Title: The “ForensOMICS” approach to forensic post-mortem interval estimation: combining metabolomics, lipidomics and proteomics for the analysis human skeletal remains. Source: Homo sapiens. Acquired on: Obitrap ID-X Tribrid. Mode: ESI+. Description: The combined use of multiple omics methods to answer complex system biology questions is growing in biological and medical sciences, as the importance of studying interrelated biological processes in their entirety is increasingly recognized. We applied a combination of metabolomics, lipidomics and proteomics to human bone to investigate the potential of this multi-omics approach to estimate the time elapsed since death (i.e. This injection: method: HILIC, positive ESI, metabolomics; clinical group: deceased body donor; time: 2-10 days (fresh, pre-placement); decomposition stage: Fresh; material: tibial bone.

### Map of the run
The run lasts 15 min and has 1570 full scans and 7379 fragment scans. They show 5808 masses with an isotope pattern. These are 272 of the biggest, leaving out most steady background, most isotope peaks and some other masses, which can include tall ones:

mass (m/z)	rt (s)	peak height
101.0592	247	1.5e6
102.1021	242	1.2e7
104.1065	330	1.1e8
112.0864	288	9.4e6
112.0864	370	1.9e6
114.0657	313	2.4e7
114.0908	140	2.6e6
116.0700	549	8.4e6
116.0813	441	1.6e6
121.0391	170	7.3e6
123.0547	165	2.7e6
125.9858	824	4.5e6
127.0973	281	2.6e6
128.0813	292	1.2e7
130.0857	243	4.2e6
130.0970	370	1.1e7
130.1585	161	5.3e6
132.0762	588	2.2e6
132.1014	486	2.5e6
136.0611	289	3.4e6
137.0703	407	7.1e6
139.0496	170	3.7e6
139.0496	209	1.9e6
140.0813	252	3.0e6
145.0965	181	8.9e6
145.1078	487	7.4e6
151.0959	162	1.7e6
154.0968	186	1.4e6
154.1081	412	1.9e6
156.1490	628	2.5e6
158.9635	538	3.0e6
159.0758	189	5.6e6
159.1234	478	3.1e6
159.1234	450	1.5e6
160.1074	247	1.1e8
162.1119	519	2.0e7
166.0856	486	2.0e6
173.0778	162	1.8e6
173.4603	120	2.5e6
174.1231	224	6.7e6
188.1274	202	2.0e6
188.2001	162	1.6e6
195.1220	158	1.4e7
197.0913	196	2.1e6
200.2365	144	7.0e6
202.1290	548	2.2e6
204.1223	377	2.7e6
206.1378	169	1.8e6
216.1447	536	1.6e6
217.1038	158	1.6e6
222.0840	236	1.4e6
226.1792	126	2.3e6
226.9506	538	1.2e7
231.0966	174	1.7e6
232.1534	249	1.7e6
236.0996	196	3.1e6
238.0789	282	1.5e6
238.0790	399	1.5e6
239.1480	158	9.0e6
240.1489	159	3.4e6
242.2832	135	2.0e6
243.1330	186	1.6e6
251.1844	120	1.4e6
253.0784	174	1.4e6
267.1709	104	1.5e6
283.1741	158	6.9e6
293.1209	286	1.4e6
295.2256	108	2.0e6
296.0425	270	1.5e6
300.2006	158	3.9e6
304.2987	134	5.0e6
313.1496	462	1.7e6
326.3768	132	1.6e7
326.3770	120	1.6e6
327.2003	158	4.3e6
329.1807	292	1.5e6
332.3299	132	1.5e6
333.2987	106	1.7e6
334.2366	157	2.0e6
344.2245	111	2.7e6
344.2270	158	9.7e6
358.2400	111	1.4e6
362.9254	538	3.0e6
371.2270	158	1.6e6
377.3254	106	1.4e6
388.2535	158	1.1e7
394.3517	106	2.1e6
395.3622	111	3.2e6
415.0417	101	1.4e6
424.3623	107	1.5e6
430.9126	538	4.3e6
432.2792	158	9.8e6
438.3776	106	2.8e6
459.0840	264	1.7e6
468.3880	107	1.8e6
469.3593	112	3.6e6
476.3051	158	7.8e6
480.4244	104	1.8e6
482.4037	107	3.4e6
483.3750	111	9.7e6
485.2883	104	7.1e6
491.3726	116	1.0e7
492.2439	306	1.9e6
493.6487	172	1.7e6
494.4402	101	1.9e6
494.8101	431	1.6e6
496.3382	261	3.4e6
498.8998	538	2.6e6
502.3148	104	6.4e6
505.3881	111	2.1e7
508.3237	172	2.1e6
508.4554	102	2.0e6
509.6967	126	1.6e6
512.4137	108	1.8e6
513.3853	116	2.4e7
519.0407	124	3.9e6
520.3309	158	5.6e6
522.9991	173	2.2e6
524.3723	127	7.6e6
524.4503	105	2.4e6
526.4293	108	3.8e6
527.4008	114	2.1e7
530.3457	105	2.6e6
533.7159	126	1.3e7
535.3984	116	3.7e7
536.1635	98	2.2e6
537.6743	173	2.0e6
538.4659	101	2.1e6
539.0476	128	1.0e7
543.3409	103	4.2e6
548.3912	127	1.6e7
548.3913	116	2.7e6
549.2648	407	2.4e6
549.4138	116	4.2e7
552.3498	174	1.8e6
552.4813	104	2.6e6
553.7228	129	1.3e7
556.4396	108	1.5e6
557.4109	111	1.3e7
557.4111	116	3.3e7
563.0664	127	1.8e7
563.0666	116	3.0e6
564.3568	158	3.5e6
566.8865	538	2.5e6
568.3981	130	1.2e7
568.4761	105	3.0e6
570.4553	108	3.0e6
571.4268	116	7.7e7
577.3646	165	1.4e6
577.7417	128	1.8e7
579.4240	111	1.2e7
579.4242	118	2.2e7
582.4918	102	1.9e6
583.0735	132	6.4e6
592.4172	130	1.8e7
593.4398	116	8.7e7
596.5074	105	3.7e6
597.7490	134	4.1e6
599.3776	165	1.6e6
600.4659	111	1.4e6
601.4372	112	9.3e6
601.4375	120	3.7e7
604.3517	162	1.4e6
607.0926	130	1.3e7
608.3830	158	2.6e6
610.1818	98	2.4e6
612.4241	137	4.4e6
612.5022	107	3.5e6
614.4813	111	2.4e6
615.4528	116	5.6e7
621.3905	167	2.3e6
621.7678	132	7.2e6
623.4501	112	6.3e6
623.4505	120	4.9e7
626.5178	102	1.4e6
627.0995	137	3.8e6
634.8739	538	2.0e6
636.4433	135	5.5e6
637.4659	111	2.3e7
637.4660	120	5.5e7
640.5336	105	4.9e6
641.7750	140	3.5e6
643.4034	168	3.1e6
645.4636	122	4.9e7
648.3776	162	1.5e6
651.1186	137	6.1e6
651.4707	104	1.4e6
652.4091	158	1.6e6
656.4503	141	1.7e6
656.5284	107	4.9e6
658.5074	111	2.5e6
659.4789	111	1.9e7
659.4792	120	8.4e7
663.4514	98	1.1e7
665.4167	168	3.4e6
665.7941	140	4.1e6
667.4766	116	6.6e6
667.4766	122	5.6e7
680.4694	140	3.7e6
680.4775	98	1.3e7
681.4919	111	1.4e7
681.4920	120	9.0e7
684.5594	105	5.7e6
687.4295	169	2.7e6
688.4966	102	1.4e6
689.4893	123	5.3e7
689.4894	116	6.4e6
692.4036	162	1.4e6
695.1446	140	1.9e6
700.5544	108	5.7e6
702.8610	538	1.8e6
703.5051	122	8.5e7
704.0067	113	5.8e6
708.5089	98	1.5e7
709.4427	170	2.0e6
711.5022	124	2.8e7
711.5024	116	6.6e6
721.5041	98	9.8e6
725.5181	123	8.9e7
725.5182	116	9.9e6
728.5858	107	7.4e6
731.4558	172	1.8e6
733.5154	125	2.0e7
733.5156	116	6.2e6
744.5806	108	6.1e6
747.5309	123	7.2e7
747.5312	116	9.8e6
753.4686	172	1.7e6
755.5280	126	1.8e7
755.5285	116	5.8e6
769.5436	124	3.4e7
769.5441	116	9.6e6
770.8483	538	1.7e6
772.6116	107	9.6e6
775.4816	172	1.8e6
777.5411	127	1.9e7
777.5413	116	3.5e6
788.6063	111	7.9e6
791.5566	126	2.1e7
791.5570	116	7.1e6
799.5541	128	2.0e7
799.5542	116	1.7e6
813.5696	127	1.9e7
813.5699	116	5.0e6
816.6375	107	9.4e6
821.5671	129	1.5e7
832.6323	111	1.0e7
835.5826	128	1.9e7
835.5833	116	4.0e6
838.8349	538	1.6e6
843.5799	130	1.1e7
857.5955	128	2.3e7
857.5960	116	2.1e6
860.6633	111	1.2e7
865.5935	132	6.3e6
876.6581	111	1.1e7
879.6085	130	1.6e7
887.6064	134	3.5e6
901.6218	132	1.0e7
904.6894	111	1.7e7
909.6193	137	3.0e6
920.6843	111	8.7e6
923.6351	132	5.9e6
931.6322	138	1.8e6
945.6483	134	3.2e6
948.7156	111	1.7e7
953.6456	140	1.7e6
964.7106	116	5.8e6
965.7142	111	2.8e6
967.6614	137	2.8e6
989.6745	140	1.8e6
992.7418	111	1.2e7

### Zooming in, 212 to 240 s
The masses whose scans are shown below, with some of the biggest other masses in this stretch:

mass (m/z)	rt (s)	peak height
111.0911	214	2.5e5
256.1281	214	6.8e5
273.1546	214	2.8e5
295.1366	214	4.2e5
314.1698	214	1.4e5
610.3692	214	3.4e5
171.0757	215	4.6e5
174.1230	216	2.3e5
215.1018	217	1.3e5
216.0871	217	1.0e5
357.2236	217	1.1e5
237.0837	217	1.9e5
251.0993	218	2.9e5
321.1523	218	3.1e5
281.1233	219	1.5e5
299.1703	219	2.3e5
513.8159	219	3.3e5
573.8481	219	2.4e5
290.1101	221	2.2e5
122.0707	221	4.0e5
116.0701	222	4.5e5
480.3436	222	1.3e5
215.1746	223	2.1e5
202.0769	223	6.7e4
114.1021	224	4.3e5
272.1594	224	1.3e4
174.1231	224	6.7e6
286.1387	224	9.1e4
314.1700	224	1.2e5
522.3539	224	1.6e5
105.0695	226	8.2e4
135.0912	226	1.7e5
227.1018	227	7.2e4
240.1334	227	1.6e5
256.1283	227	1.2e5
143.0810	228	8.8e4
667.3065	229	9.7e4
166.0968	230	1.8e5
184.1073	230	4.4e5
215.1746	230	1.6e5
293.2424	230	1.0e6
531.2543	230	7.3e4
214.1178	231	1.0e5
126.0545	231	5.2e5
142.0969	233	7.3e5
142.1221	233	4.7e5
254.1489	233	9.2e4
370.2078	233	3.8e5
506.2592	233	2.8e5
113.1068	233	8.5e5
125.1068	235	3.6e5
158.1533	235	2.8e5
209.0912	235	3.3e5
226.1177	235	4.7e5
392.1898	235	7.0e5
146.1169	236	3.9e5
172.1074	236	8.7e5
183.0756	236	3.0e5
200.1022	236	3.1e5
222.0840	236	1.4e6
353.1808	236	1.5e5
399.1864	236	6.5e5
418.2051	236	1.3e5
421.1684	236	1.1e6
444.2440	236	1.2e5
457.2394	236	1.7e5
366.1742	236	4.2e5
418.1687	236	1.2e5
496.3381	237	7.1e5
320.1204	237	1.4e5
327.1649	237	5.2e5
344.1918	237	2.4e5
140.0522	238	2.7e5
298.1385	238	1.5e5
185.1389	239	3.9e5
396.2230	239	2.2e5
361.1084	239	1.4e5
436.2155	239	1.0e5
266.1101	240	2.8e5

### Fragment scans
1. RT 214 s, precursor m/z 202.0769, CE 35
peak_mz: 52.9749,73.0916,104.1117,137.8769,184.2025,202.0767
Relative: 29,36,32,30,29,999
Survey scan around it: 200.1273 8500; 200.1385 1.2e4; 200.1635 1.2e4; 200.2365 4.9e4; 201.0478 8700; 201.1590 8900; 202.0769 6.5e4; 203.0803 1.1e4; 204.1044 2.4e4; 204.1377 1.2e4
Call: Likely inorganic or metal-containing ion. A better scan would help confirm this.

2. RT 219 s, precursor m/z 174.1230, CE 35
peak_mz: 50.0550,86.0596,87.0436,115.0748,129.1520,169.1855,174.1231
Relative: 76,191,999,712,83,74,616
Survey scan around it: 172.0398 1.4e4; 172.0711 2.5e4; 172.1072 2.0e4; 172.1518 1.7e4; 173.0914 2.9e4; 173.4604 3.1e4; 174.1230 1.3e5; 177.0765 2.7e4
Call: Likely formula C7H15N3O2 ([M+H]+, ion C7H16N3O2+). Likely class: Carboxylic acids and derivatives.
Peaks:
- 86.0596 C4H8NO+ loss of C3H8N2O
- 87.0436 C4H7O2+ loss of C3H9N3
- 115.0748 C6H11O2+ loss of CH5N3
- 174.1231 C7H16N3O2+ precursor
Chance of each structure for C7H15N3O2 [M+H]+:
- ethyl 4-(diaminomethylideneamino)butanoate, CCOC(=O)CCCNC(=N)N (in silico): 0.17
- not listed: 0.83

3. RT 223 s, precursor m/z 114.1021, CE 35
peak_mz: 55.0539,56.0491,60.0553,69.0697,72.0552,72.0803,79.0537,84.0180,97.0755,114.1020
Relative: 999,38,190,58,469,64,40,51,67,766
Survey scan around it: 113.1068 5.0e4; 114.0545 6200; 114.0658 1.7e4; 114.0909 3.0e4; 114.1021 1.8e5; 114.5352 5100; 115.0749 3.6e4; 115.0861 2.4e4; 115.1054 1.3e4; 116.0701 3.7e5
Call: Likely formula C5H11N3 ([M+H]+, ion C5H12N3+).
Peaks:
- 55.0539 C4H7+ loss of CH5N3
- 72.0803 C4H10N+ loss of CH2N2
- 97.0755 C5H9N2+ loss of NH3
- 114.1020 C5H12N3+ precursor
Chance of each structure for C5H11N3 [M+H]+:
- 2-but-3-enylguanidine, C=CCCN=C(N)N: 0.34
- 2-(cyclopropylmethyl)guanidine, NC(N)=NCC1CC1: 0.05
- not listed: 0.61

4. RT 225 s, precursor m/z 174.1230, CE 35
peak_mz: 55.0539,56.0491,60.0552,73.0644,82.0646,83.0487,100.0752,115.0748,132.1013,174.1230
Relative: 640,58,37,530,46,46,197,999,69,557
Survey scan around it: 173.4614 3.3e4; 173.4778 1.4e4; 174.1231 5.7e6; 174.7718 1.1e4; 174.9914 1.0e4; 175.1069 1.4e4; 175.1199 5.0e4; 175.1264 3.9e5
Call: Likely formula C7H15N3O2 ([M+H]+, ion C7H16N3O2+).
Peaks:
- 55.0539 C4H7+ loss of C3H9N3O2
- 56.0491 C3H6N+ loss of C4H10N2O2
- 73.0644 C4H9O+ loss of C3H7N3O
- 82.0646 C5H8N+ loss of C2H8N2O2
- 83.0487 C5H7O+ loss of C2H9N3O
- 100.0752 C5H10NO+ loss of C2H6N2O
- 115.0748 C6H11O2+ loss of CH5N3
- 132.1013 C6H14NO2+ loss of CH2N2
- 174.1230 C7H16N3O2+ precursor

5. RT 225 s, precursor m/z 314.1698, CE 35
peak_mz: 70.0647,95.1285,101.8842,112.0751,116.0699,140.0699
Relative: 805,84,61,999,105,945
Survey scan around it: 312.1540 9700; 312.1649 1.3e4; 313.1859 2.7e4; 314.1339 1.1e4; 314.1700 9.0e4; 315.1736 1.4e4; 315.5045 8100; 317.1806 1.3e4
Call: Likely formula C14H23N3O5 ([M+H]+, ion C14H24N3O5+).
Peaks:
- 70.0647 C4H8N+
- 112.0751 C6H10NO+
- 116.0699 C5H10NO2+ loss of C9H14N2O3
- 140.0699 C7H10NO2+ loss of C7H14N2O3

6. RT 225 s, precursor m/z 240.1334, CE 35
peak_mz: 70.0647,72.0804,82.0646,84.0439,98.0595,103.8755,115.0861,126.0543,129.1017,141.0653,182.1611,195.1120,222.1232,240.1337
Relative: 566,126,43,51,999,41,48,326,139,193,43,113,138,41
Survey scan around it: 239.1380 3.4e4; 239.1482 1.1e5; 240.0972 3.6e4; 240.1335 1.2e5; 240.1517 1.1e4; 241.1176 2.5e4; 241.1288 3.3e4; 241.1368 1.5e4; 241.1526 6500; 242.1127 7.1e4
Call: Likely formula C11H17N3O3 ([M+H]+, ion C11H18N3O3+).
Peaks:
- 70.0647 C4H8N+ loss of C7H10N2O3
- 72.0804 C4H10N+ loss of C7H8N2O3
- 82.0646 C5H8N+ loss of C6H10N2O3
- 84.0439 C4H6NO+ loss of C7H12N2O2
- 98.0595 C5H8NO+ loss of C6H10N2O2
- 115.0861 C5H11N2O+ loss of C6H7NO2
- 126.0543 C6H8NO2+ loss of C5H10N2O
- 129.1017 C6H13N2O+ loss of C5H5NO2
- 141.0653 C6H9N2O2+ loss of C5H9NO
- 195.1120 C10H15N2O2+ loss of CH3NO
- 222.1232 C11H16N3O2+ loss of H2O
- 240.1337 C11H18N3O3+ precursor
Chance of each structure for C11H17N3O3 [M+H]+:
- NC(=O)C1CCCN1C(=O)C1CCCN1C=O: 0.36
- O=CN1CCCC1C(=O)NC(=O)C1CCCN1 (in silico): 0.03
- not listed: 0.61

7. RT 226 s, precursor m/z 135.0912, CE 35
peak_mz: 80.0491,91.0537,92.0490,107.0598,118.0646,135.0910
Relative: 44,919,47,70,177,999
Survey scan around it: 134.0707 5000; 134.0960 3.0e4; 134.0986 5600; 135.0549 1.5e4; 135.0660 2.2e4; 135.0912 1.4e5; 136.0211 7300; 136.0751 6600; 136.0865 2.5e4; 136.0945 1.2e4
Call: Likely formula C8H10N2 ([M+H]+, ion C8H11N2+). Likely class: Benzene and substituted derivatives.
Peaks:
- 80.0491 C5H6N+ loss of C3H5N
- 91.0537 C7H7+ loss of CH4N2
- 92.0490 C6H6N+ loss of C2H5N
- 107.0598 C6H7N2+ loss of C2H4
- 118.0646 C8H8N+ loss of NH3
- 135.0910 C8H11N2+ precursor
Chance of each structure for C8H10N2 [M+H]+:
- Benzeneethanimidamide, N=C(N)Cc1ccccc1: 0.46
- not listed: 0.54

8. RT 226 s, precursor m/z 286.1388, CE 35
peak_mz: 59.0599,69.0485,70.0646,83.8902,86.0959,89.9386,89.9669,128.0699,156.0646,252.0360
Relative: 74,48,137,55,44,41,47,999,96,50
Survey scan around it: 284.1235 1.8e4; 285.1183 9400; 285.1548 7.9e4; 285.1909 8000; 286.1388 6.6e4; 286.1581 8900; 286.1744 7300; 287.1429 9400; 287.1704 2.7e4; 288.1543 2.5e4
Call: Likely formula C12H19N3O5 ([M+H]+, ion C12H20N3O5+). Likely class: Carboxylic acids and derivatives.
Peaks:
- 59.0599 C2H7N2+
- 70.0646 C4H8N+
- 86.0959 C5H12N+
- 128.0699 C6H10NO2+ loss of C6H10N2O3
- 156.0646 C7H10NO3+ loss of C5H10N2O2

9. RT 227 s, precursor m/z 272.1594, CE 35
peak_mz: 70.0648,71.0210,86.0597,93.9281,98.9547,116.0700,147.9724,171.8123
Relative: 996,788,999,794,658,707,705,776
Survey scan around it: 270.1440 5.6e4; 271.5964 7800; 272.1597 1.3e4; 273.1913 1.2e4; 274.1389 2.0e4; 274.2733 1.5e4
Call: Ion formula probably C12H22N3O4+. Some main peaks are unassigned, so the spectrum may be mixed.

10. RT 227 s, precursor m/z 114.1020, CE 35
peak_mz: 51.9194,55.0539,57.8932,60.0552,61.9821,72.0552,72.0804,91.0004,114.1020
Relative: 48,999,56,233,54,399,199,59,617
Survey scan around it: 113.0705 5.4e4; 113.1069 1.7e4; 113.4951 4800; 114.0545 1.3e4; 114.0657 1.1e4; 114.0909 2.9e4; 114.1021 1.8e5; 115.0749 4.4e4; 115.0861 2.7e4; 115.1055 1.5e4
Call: Likely formula C5H11N3 ([M+H]+, ion C5H12N3+). Likely class: Organonitrogen compounds.
Peaks:
- 55.0539 C4H7+ loss of CH5N3
- 72.0804 C4H10N+ loss of CH2N2
- 114.1020 C5H12N3+ precursor
Chance of each structure for C5H11N3 [M+H]+:
- 2-but-3-enylguanidine, C=CCCN=C(N)N: 0.34
- 2-(cyclopropylmethyl)guanidine, NC(N)=NCC1CC1: 0.05
- not listed: 0.61

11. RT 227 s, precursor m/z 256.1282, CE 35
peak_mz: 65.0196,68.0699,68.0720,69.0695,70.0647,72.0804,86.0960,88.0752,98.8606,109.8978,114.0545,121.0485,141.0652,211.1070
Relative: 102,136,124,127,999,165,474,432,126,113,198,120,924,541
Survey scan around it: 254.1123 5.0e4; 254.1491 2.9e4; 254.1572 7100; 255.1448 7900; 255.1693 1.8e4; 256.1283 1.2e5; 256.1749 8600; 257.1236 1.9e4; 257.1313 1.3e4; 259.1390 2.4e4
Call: Likely formula C11H17N3O4 ([M+H]+, ion C11H18N3O4+).
Peaks:
- 69.0695 C5H9+ loss of C6H9N3O4
- 70.0647 C4H8N+ loss of C7H10N2O4
- 72.0804 C4H10N+ loss of C7H8N2O4
- 86.0960 C5H12N+ loss of C6H6N2O4
- 88.0752 C4H10NO+ loss of C7H8N2O3
- 114.0545 C5H8NO2+ loss of C6H10N2O2
- 121.0485 C4H9O4+ loss of C7H9N3
- 141.0652 C6H9N2O2+ loss of C5H9NO2
- 211.1070 C10H15N2O3+ loss of CH3NO

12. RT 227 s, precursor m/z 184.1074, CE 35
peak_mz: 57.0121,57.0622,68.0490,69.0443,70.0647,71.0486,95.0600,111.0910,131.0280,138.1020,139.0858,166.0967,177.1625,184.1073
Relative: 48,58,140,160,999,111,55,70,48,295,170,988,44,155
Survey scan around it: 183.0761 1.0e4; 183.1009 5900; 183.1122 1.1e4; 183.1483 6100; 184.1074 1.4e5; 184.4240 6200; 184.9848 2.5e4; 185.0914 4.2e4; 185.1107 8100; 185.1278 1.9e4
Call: Composition C8H14N3O2+; not identified further.
Peaks:
- 68.0490 C4H6N+ loss of C4H8N2O2
- 69.0443 C3H5N2+ loss of C5H9NO2
- 70.0647 C4H8N+ loss of C4H6N2O2
- 71.0486 C4H7O+ loss of C4H7N3O
- 95.0600 C5H7N2+ loss of C3H7NO2
- 111.0910 C6H11N2+ loss of C2H3NO2
- 138.1020 C7H12N3+ loss of CH2O2
- 139.0858 C7H11N2O+ loss of CH3NO
- 166.0967 C8H12N3O+ loss of H2O
- 184.1073 C8H14N3O2+ precursor

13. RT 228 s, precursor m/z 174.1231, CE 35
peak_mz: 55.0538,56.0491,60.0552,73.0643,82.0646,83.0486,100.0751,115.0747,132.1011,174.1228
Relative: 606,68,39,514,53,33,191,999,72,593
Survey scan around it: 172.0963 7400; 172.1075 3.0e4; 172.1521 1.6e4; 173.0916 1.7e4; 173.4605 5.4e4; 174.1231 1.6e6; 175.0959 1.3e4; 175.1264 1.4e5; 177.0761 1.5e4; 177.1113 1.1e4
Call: Likely formula C7H15N3O2 ([M+H]+, ion C7H16N3O2+).
Peaks:
- 55.0538 C4H7+ loss of C3H9N3O2
- 56.0491 C3H6N+ loss of C4H10N2O2
- 73.0643 C4H9O+ loss of C3H7N3O
- 82.0646 C5H8N+ loss of C2H8N2O2
- 100.0751 C5H10NO+ loss of C2H6N2O
- 115.0747 C6H11O2+ loss of CH5N3
- 132.1011 C6H14NO2+ loss of CH2N2
- 174.1228 C7H16N3O2+ precursor

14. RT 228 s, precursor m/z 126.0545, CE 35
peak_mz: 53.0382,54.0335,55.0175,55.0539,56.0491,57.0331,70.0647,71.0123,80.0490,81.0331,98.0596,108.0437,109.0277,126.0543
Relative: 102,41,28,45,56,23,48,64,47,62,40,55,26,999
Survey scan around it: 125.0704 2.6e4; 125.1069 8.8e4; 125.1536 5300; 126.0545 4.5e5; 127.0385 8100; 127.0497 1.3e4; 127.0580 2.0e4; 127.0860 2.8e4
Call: Composition C6H8NO2+; not identified further. Possibly formed in the source.
Peaks:
- 53.0382 C4H5+ loss of C2H3NO2
- 54.0335 C3H4N+ loss of C3H4O2
- 55.0175 C3H3O+ loss of C3H5NO
- 55.0539 C4H7+ loss of C2HNO2
- 56.0491 C3H6N+ loss of C3H2O2
- 57.0331 C3H5O+ loss of C3H3NO
- 70.0647 C4H8N+ loss of C2O2
- 71.0123 C3H3O2+ loss of C3H5N
- 80.0490 C5H6N+ loss of CH2O2
- 81.0331 C5H5O+ loss of CH3NO
- 98.0596 C5H8NO+ loss of CO
- 108.0437 C6H6NO+ loss of H2O
- 109.0277 C6H5O2+ loss of NH3
- 126.0543 C6H8NO2+ precursor

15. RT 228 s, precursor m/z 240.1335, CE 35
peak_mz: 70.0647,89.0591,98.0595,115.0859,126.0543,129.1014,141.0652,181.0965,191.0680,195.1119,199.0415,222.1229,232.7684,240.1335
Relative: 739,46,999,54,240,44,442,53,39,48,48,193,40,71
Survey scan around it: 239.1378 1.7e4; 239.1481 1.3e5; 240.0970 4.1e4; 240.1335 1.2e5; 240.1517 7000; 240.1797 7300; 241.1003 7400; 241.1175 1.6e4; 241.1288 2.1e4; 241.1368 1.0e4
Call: Likely formula C11H17N3O3 ([M+H]+, ion C11H18N3O3+).
Peaks:
- 70.0647 C4H8N+ loss of C7H10N2O3
- 98.0595 C5H8NO+ loss of C6H10N2O2
- 115.0859 C5H11N2O+ loss of C6H7NO2
- 126.0543 C6H8NO2+ loss of C5H10N2O
- 129.1014 C6H13N2O+ loss of C5H5NO2
- 141.0652 C6H9N2O2+ loss of C5H9NO
- 181.0965 C9H13N2O2+ loss of C2H5NO
- 195.1119 C10H15N2O2+ loss of CH3NO
- 222.1229 C11H16N3O2+ loss of H2O
- 240.1335 C11H18N3O3+ precursor
Chance of each structure for C11H17N3O3 [M+H]+:
- NC(=O)C1CCCN1C(=O)C1CCCN1C=O: 0.36
- O=CN1CCCC1C(=O)NC(=O)C1CCCN1 (in silico): 0.03
- not listed: 0.61

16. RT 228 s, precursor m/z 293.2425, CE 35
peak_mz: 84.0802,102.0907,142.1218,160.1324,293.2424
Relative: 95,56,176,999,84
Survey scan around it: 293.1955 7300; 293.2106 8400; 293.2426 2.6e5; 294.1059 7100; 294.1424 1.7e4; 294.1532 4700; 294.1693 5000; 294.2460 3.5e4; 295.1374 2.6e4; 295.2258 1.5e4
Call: Putatively Edetol (C14H32N2O4, [M+H]+): CC(O)CN(CCN(CC(C)O)CC(C)O)CC(C)O. Class: Organic nitrogen compounds > Organonitrogen compounds.
Peaks:
- 84.0802 C5H10N+
- 102.0907 C5H12NO+ loss of C9H21NO3
- 142.1218 C8H16NO+
- 160.1324 C8H18NO2+ (*CCN(CC(C)O)CC(C)O)
- 293.2424 C14H33N2O4+ precursor

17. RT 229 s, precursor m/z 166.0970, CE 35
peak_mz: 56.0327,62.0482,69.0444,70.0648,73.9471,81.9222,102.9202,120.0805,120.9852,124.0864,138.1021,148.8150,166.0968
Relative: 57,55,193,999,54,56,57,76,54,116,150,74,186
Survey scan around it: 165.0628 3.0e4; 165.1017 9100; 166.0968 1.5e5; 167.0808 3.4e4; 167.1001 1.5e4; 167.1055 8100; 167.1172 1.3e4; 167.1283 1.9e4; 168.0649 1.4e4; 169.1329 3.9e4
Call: Appears at about the same time as scan 12, which has this ion among its fragments, so it may be a piece broken off in the ion source. Going by this scan only: Composition C8H12N3O+; not identified further.
Peaks:
- 69.0444 C3H5N2+ loss of C5H7NO
- 70.0648 C4H8N+ loss of C4H4N2O
- 124.0864 C6H10N3+ loss of C2H2O
- 138.1021 C7H12N3+ loss of CO
- 166.0968 C8H12N3O+ precursor

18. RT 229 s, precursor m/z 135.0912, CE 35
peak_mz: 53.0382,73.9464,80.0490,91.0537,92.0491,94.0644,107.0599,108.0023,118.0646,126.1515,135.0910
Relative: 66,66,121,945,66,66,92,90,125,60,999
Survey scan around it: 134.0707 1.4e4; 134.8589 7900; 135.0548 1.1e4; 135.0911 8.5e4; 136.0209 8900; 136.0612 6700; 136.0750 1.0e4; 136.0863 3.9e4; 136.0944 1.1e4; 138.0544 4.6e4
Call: Composition C8H11N2+; not identified further. Likely class: Benzene and substituted derivatives.
Peaks:
- 53.0382 C4H5+ loss of C4H6N2
- 80.0490 C5H6N+ loss of C3H5N
- 91.0537 C7H7+ loss of CH4N2
- 92.0491 C6H6N+ loss of C2H5N
- 94.0644 C6H8N+ loss of C2H3N
- 107.0599 C6H7N2+ loss of C2H4
- 118.0646 C8H8N+ loss of NH3
- 135.0910 C8H11N2+ precursor

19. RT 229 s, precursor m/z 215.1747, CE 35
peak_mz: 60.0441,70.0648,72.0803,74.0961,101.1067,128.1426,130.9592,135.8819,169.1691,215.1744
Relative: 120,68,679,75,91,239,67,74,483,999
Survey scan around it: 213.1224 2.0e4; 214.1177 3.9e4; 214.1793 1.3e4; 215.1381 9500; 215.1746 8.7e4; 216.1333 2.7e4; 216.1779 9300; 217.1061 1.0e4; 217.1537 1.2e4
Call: Likely formula C11H22N2O2 ([M+H]+, ion C11H23N2O2+).
Peaks:
- 60.0441 C2H6NO+ loss of C9H17NO
- 70.0648 C4H8N+ loss of C7H15NO2
- 72.0803 C4H10N+ loss of C7H13NO2
- 74.0961 C4H12N+ loss of C7H11NO2
- 101.1067 C5H13N2+ loss of C6H10O2
- 128.1426 C8H18N+ loss of C3H5NO2
- 169.1691 C10H21N2+ loss of CH2O2
- 215.1744 C11H23N2O2+ precursor
Chance of each structure for C11H22N2O2 [M+H]+:
- CCCCN(CCCC)N=C(C)C(=O)O (in silico): 0.18
- 2-[(dibutylamino)methylideneamino]acetic acid, CCCCN(C=NCC(=O)O)CCCC: 0.05
- 2-(octylhydrazinylidene)propanoic acid, CCCCCCCCNN=C(C)C(=O)O: 0.05
- 2-(2-ethylhexylhydrazinylidene)propanoic acid, CCCCC(CC)CNN=C(C)C(=O)O: 0.04
- not listed: 0.68

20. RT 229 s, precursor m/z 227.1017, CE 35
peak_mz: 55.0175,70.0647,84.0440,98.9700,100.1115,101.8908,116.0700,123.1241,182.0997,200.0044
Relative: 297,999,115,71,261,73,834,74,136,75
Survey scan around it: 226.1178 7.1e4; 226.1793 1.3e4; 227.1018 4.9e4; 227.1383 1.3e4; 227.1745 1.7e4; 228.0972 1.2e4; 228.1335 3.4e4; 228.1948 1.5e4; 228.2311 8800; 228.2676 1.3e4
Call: Likely formula C10H14N2O4 ([M+H]+, ion C10H15N2O4+). Likely class: Carboxylic acids and derivatives.
Peaks:
- 55.0175 C3H3O+ loss of C7H12N2O3
- 70.0647 C4H8N+ loss of C6H7NO4
- 84.0440 C4H6NO+ loss of C6H9NO3
- 116.0700 C5H10NO2+ loss of C5H5NO2
Chance of each structure for C10H14N2O4 [M+H]+:
- C=CC(=O)NCC(=O)N1CCCC1C(=O)O (in silico): 0.16
- CC1NC(C(=O)N2CCCC2C(=O)O)=CO1: 0.06
- not listed: 0.78

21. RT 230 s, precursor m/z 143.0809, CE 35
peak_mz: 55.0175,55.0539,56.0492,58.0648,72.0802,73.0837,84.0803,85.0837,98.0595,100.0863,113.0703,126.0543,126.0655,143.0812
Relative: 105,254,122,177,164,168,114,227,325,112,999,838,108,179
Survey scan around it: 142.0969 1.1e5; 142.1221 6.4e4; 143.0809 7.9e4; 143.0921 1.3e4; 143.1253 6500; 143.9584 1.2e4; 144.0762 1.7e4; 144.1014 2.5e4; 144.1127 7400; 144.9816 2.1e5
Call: Composition C6H11N2O2+; not identified further.
Peaks:
- 55.0175 C3H3O+ loss of C3H8N2O
- 55.0539 C4H7+ loss of C2H4N2O2
- 56.0492 C3H6N+ loss of C3H5NO2
- 58.0648 C3H8N+ loss of C3H3NO2
- 72.0802 C4H10N+ loss of C2HNO2
- 84.0803 C5H10N+ loss of CHNO2
- 98.0595 C5H8NO+ loss of CH3NO
- 113.0703 C5H9N2O+ loss of CH2O
- 126.0543 C6H8NO2+ loss of NH3
- 143.0812 C6H11N2O2+ precursor

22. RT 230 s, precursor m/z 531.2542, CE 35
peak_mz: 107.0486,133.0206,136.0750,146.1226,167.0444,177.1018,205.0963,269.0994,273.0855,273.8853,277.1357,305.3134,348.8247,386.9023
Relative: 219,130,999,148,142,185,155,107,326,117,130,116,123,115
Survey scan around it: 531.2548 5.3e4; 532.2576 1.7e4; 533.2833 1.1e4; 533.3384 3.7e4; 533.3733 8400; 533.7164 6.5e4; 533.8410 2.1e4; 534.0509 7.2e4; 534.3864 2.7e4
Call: Not annotated.

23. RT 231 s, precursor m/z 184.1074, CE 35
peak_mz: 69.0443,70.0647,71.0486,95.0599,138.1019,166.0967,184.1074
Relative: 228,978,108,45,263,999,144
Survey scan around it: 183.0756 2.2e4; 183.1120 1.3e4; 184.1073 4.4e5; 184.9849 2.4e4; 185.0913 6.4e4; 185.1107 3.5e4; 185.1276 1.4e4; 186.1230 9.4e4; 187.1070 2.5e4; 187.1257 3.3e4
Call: Composition C8H14N3O2+; not identified further.
Peaks:
- 69.0443 C3H5N2+ loss of C5H9NO2
- 70.0647 C4H8N+ loss of C4H6N2O2
- 71.0486 C4H7O+ loss of C4H7N3O
- 95.0599 C5H7N2+ loss of C3H7NO2
- 138.1019 C7H12N3+ loss of CH2O2
- 166.0967 C8H12N3O+ loss of H2O
- 184.1074 C8H14N3O2+ precursor

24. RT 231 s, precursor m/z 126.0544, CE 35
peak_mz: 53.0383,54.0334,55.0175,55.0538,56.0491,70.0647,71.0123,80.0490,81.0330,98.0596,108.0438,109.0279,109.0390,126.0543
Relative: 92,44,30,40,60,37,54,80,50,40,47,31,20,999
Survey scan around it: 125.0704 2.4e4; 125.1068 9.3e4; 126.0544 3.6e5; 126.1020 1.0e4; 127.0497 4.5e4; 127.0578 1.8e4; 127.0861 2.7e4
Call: Composition C6H8NO2+; not identified further. Possibly formed in the source.
Peaks:
- 53.0383 C4H5+ loss of C2H3NO2
- 54.0334 C3H4N+ loss of C3H4O2
- 55.0175 C3H3O+ loss of C3H5NO
- 55.0538 C4H7+ loss of C2HNO2
- 56.0491 C3H6N+ loss of C3H2O2
- 70.0647 C4H8N+ loss of C2O2
- 71.0123 C3H3O2+ loss of C3H5N
- 80.0490 C5H6N+ loss of CH2O2
- 81.0330 C5H5O+ loss of CH3NO
- 98.0596 C5H8NO+ loss of CO
- 108.0438 C6H6NO+ loss of H2O
- 109.0279 C6H5O2+ loss of NH3
- 126.0543 C6H8NO2+ precursor

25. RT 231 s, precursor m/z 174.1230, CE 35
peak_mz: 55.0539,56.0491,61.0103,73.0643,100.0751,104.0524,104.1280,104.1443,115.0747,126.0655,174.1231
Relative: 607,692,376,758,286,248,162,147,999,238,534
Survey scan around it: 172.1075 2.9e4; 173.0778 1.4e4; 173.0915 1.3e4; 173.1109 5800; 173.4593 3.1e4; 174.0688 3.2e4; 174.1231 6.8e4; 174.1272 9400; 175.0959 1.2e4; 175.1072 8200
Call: Likely formula C7H15N3O2 ([M+H]+, ion C7H16N3O2+).
Peaks:
- 55.0539 C4H7+ loss of C3H9N3O2
- 56.0491 C3H6N+ loss of C4H10N2O2
- 73.0643 C4H9O+ loss of C3H7N3O
- 100.0751 C5H10NO+ loss of C2H6N2O
- 115.0747 C6H11O2+ loss of CH5N3
- 126.0655 C5H8N3O+
- 174.1231 C7H16N3O2+ precursor

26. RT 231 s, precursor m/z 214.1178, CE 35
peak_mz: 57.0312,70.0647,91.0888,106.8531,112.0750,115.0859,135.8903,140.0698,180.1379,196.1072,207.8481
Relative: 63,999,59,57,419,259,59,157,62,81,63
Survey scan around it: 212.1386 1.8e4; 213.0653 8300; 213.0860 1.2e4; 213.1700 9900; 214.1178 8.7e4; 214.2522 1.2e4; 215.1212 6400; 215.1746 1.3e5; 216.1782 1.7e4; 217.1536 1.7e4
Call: Likely formula C9H15N3O3 ([M+H]+, ion C9H16N3O3+). Likely class: Carboxylic acids and derivatives.
Peaks:
- 70.0647 C4H8N+ loss of C5H8N2O3
- 112.0750 C6H10NO+ loss of C3H6N2O2
- 115.0859 C5H11N2O+ loss of C4H5NO2
- 140.0698 C7H10NO2+ loss of C2H6N2O
- 196.1072 C9H14N3O2+ loss of H2O

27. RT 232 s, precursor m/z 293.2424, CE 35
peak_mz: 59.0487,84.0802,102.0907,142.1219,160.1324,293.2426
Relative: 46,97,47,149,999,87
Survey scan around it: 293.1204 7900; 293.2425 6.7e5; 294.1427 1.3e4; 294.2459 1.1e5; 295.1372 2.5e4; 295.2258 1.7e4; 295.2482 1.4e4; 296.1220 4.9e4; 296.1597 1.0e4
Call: Edetol, C14H32N2O4, [M+H]+, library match (level 2). SMILES CC(O)CN(CCN(CC(C)O)CC(C)O)CC(C)O.
Peaks:
- 59.0487 C3H7O+
- 84.0802 C5H10N+
- 102.0907 C5H12NO+ loss of C9H21NO3
- 142.1219 C8H16NO+
- 160.1324 C8H18NO2+ (*CCN(CC(C)O)CC(C)O)
- 293.2426 C14H33N2O4+ precursor

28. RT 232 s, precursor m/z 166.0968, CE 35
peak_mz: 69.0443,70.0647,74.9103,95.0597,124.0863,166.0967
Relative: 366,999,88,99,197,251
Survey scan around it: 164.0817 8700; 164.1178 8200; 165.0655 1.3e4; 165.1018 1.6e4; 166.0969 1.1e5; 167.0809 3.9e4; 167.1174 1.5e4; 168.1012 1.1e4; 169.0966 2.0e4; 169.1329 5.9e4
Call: Comes out with scan 12, which has this ion among its fragments, so it may be a piece formed before the scan. Going by this scan only: Composition C8H12N3O+; not identified further.
Peaks:
- 69.0443 C3H5N2+ loss of C5H7NO
- 70.0647 C4H8N+ loss of C4H4N2O
- 95.0597 C5H7N2+ loss of C3H5NO
- 124.0863 C6H10N3+ loss of C2H2O
- 166.0967 C8H12N3O+ precursor

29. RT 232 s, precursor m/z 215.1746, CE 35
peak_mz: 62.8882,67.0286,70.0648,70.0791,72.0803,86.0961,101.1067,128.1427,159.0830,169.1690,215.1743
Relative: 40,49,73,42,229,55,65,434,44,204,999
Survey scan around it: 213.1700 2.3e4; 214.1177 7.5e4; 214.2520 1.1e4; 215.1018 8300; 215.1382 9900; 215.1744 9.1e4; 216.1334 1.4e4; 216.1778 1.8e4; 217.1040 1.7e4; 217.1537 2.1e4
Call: Likely formula C11H22N2O2 ([M+H]+, ion C11H23N2O2+).
Peaks:
- 67.0286 C3H3N2+
- 70.0648 C4H8N+ loss of C7H15NO2
- 72.0803 C4H10N+ loss of C7H13NO2
- 86.0961 C5H12N+ loss of C6H11NO2
- 101.1067 C5H13N2+ loss of C6H10O2
- 128.1427 C8H18N+ loss of C3H5NO2
- 169.1690 C10H21N2+ loss of CH2O2
- 215.1743 C11H23N2O2+ precursor
Chance of each structure for C11H22N2O2 [M+H]+:
- CCCCN(CCCC)N=C(C)C(=O)O (in silico): 0.18
- 2-[(dibutylamino)methylideneamino]acetic acid, CCCCN(C=NCC(=O)O)CCCC: 0.05
- 2-(octylhydrazinylidene)propanoic acid, CCCCCCCCNN=C(C)C(=O)O: 0.05
- 2-(2-ethylhexylhydrazinylidene)propanoic acid, CCCCC(CC)CNN=C(C)C(=O)O: 0.04
- not listed: 0.68

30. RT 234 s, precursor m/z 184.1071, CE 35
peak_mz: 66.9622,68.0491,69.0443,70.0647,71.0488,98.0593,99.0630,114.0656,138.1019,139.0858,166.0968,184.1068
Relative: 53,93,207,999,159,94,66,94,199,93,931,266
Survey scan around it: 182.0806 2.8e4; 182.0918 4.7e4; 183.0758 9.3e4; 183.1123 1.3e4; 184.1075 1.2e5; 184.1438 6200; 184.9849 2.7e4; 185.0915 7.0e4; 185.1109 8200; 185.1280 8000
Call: Composition C8H14N3O2+; not identified further.
Peaks:
- 68.0491 C4H6N+ loss of C4H8N2O2
- 69.0443 C3H5N2+ loss of C5H9NO2
- 70.0647 C4H8N+ loss of C4H6N2O2
- 71.0488 C4H7O+ loss of C4H7N3O
- 98.0593 C5H8NO+ loss of C3H6N2O
- 114.0656 C4H8N3O+ loss of C4H6O
- 138.1019 C7H12N3+ loss of CH2O2
- 139.0858 C7H11N2O+ loss of CH3NO
- 166.0968 C8H12N3O+ loss of H2O
- 184.1068 C8H14N3O2+ precursor

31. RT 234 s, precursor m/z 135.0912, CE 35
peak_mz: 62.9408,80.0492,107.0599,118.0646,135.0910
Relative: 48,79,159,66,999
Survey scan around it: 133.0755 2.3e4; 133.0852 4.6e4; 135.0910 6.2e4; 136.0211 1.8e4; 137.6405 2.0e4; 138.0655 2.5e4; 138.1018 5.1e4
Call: Likely formula C8H10N2 ([M+H]+, ion C8H11N2+).
Peaks:
- 80.0492 C5H6N+ loss of C3H5N
- 107.0599 C6H7N2+ loss of C2H4
- 118.0646 C8H8N+ loss of NH3
- 135.0910 C8H11N2+ precursor

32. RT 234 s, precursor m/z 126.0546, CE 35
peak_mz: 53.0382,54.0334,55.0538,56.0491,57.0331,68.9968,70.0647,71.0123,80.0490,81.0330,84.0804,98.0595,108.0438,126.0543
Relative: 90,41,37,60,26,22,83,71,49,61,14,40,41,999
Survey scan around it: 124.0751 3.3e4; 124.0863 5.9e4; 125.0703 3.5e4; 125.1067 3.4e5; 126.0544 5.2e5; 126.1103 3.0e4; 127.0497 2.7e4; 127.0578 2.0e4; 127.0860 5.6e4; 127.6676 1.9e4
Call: Composition C6H8NO2+; not identified further. Possibly formed in the source.
Peaks:
- 53.0382 C4H5+ loss of C2H3NO2
- 54.0334 C3H4N+ loss of C3H4O2
- 55.0538 C4H7+ loss of C2HNO2
- 56.0491 C3H6N+ loss of C3H2O2
- 57.0331 C3H5O+ loss of C3H3NO
- 68.9968 C3HO2+ loss of C3H7N
- 70.0647 C4H8N+ loss of C2O2
- 71.0123 C3H3O2+ loss of C3H5N
- 80.0490 C5H6N+ loss of CH2O2
- 81.0330 C5H5O+ loss of CH3NO
- 98.0595 C5H8NO+ loss of CO
- 108.0438 C6H6NO+ loss of H2O
- 126.0543 C6H8NO2+ precursor

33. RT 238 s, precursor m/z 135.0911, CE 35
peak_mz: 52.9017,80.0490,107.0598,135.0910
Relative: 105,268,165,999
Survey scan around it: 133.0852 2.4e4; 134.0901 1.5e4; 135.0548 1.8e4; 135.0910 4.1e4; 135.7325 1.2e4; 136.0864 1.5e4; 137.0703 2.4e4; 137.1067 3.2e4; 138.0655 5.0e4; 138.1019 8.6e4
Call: Likely formula C8H10N2 ([M+H]+, ion C8H11N2+).
Peaks:
- 80.0490 C5H6N+ loss of C3H5N
- 107.0598 C6H7N2+ loss of C2H4
- 135.0910 C8H11N2+ precursor
Chance of each structure for C8H10N2 [M+H]+:
- 3-ethyl-5-methyl-3H-pyrrole-2-carbonitrile, CCC1C=C(C)N=C1C#N: 0.07
- 3-(azetidin-1-yl)pyridine, c1cncc(N2CCC2)c1: 0.03
- 1,2,3,4-tetrahydro-1,8-naphthyridine, c1cnc2c(c1)CCCN2: 0.03
- N-pyridin-3-ylpropan-1-imine, CCC=Nc1cccnc1: 0.03
- not listed: 0.84

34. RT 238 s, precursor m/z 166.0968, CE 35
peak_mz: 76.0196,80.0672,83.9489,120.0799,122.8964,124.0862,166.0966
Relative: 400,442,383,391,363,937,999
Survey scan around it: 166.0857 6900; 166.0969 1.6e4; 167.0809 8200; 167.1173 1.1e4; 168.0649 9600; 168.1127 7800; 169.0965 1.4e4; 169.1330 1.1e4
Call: Elutes with scan 12, which has this ion among its fragments, so it may be a piece formed before the scan. Going by this scan only: Composition C8H12N3O+; not identified further. A better scan would help confirm this.

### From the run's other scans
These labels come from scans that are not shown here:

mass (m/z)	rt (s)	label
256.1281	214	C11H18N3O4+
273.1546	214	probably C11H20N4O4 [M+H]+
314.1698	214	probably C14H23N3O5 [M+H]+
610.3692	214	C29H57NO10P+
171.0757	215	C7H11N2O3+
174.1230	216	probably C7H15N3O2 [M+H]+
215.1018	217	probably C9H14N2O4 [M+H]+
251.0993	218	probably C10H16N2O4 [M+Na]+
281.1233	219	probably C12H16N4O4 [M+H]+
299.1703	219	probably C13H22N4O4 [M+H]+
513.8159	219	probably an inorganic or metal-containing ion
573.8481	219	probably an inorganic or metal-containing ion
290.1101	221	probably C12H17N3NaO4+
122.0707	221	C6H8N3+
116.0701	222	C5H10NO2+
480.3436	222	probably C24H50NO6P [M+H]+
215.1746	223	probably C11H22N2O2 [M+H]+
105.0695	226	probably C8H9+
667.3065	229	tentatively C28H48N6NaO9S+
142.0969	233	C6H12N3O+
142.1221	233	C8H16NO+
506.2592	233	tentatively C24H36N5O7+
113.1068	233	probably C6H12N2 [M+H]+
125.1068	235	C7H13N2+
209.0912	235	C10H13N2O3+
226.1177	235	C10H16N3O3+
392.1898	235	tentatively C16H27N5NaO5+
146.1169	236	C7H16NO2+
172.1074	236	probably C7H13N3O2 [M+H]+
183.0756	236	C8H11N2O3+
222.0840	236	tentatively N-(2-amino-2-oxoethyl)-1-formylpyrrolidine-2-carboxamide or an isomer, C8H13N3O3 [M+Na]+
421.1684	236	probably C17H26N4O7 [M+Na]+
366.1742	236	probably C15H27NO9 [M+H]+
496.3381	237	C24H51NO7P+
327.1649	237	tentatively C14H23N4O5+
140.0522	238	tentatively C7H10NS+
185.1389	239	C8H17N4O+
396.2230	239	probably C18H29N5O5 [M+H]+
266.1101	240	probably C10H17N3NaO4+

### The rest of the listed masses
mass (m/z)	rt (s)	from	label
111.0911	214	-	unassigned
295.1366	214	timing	probably [M+Na]+ of the molecule that gives 273.1546 (C11H20N4O4)
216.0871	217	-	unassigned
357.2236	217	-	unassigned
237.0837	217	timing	probably [M+Na]+ of the molecule that gives 215.1018 (C9H14N2O4)
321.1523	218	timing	probably [M+Na]+ of the molecule that gives 299.1703 (C13H22N4O4)
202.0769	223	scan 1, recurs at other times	probably an inorganic or metal-containing ion (perhaps background, or a peak's tail)
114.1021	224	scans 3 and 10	probably C5H11N3 [M+H]+
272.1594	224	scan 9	tentatively C12H22N3O4+ (the spectrum may be mixed)
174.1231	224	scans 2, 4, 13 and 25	probably C7H15N3O2 [M+H]+
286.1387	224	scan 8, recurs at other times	probably C12H19N3O5 [M+H]+ (perhaps background, or a peak's tail)
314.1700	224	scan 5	probably C14H23N3O5 [M+H]+
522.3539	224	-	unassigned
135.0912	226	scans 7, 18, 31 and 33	probably C8H10N2 [M+H]+
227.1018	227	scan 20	probably C10H14N2O4 [M+H]+
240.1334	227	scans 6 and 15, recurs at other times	probably C11H17N3O3 [M+H]+ (perhaps background, or a peak's tail)
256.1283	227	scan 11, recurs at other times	probably C11H17N3O4 [M+H]+ (perhaps background, or a peak's tail)
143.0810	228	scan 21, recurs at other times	C6H11N2O2+ (perhaps background, or a peak's tail)
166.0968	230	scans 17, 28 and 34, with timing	C8H12N3O+, probably an in-source fragment of the molecule that gives 184.1073 (C8H14N3O2+)
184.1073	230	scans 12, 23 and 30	C8H14N3O2+
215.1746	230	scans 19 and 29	probably C11H22N2O2 [M+H]+
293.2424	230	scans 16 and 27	putatively Edetol, C14H32N2O4 [M+H]+, usually a lab contaminant
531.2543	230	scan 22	unassigned
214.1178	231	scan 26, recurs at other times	probably C9H15N3O3 [M+H]+ (perhaps background, or a peak's tail)
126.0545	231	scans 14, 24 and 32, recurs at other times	C6H8NO2+ (perhaps background, or a peak's tail)
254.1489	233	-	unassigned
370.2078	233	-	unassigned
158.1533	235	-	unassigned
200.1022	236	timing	probably [M+H]+ of the molecule that gives 222.0840 (C8H13N3O3)
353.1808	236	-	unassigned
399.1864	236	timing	probably [M+H]+ of the molecule that gives 421.1684 (C17H26N4O7)
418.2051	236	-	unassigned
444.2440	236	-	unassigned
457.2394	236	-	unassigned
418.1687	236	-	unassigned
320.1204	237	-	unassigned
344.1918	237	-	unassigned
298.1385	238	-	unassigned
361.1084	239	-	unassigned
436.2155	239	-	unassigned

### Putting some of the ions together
- At 214 s, 2 masses probably come from one molecule, C11H20N4O4: 273.1546 [M+H]+ and 295.1366 [M+Na]+.
- At 217 s, 2 masses probably come from one molecule, C9H14N2O4: 215.1018 [M+H]+ and 237.0837 [M+Na]+.
- At 219 s, 2 masses probably come from one molecule, C13H22N4O4: 299.1703 [M+H]+ and 321.1523 [M+Na]+.
- At 236 s, 2 masses probably come from one molecule, tentatively N-(2-amino-2-oxoethyl)-1-formylpyrrolidine-2-carboxamide or an isomer (C8H13N3O3): 222.0840 [M+Na]+ and 200.1022 [M+H]+.
- At 236 s, 2 masses probably come from one molecule, C17H26N4O7: 421.1684 [M+Na]+ and 399.1864 [M+H]+.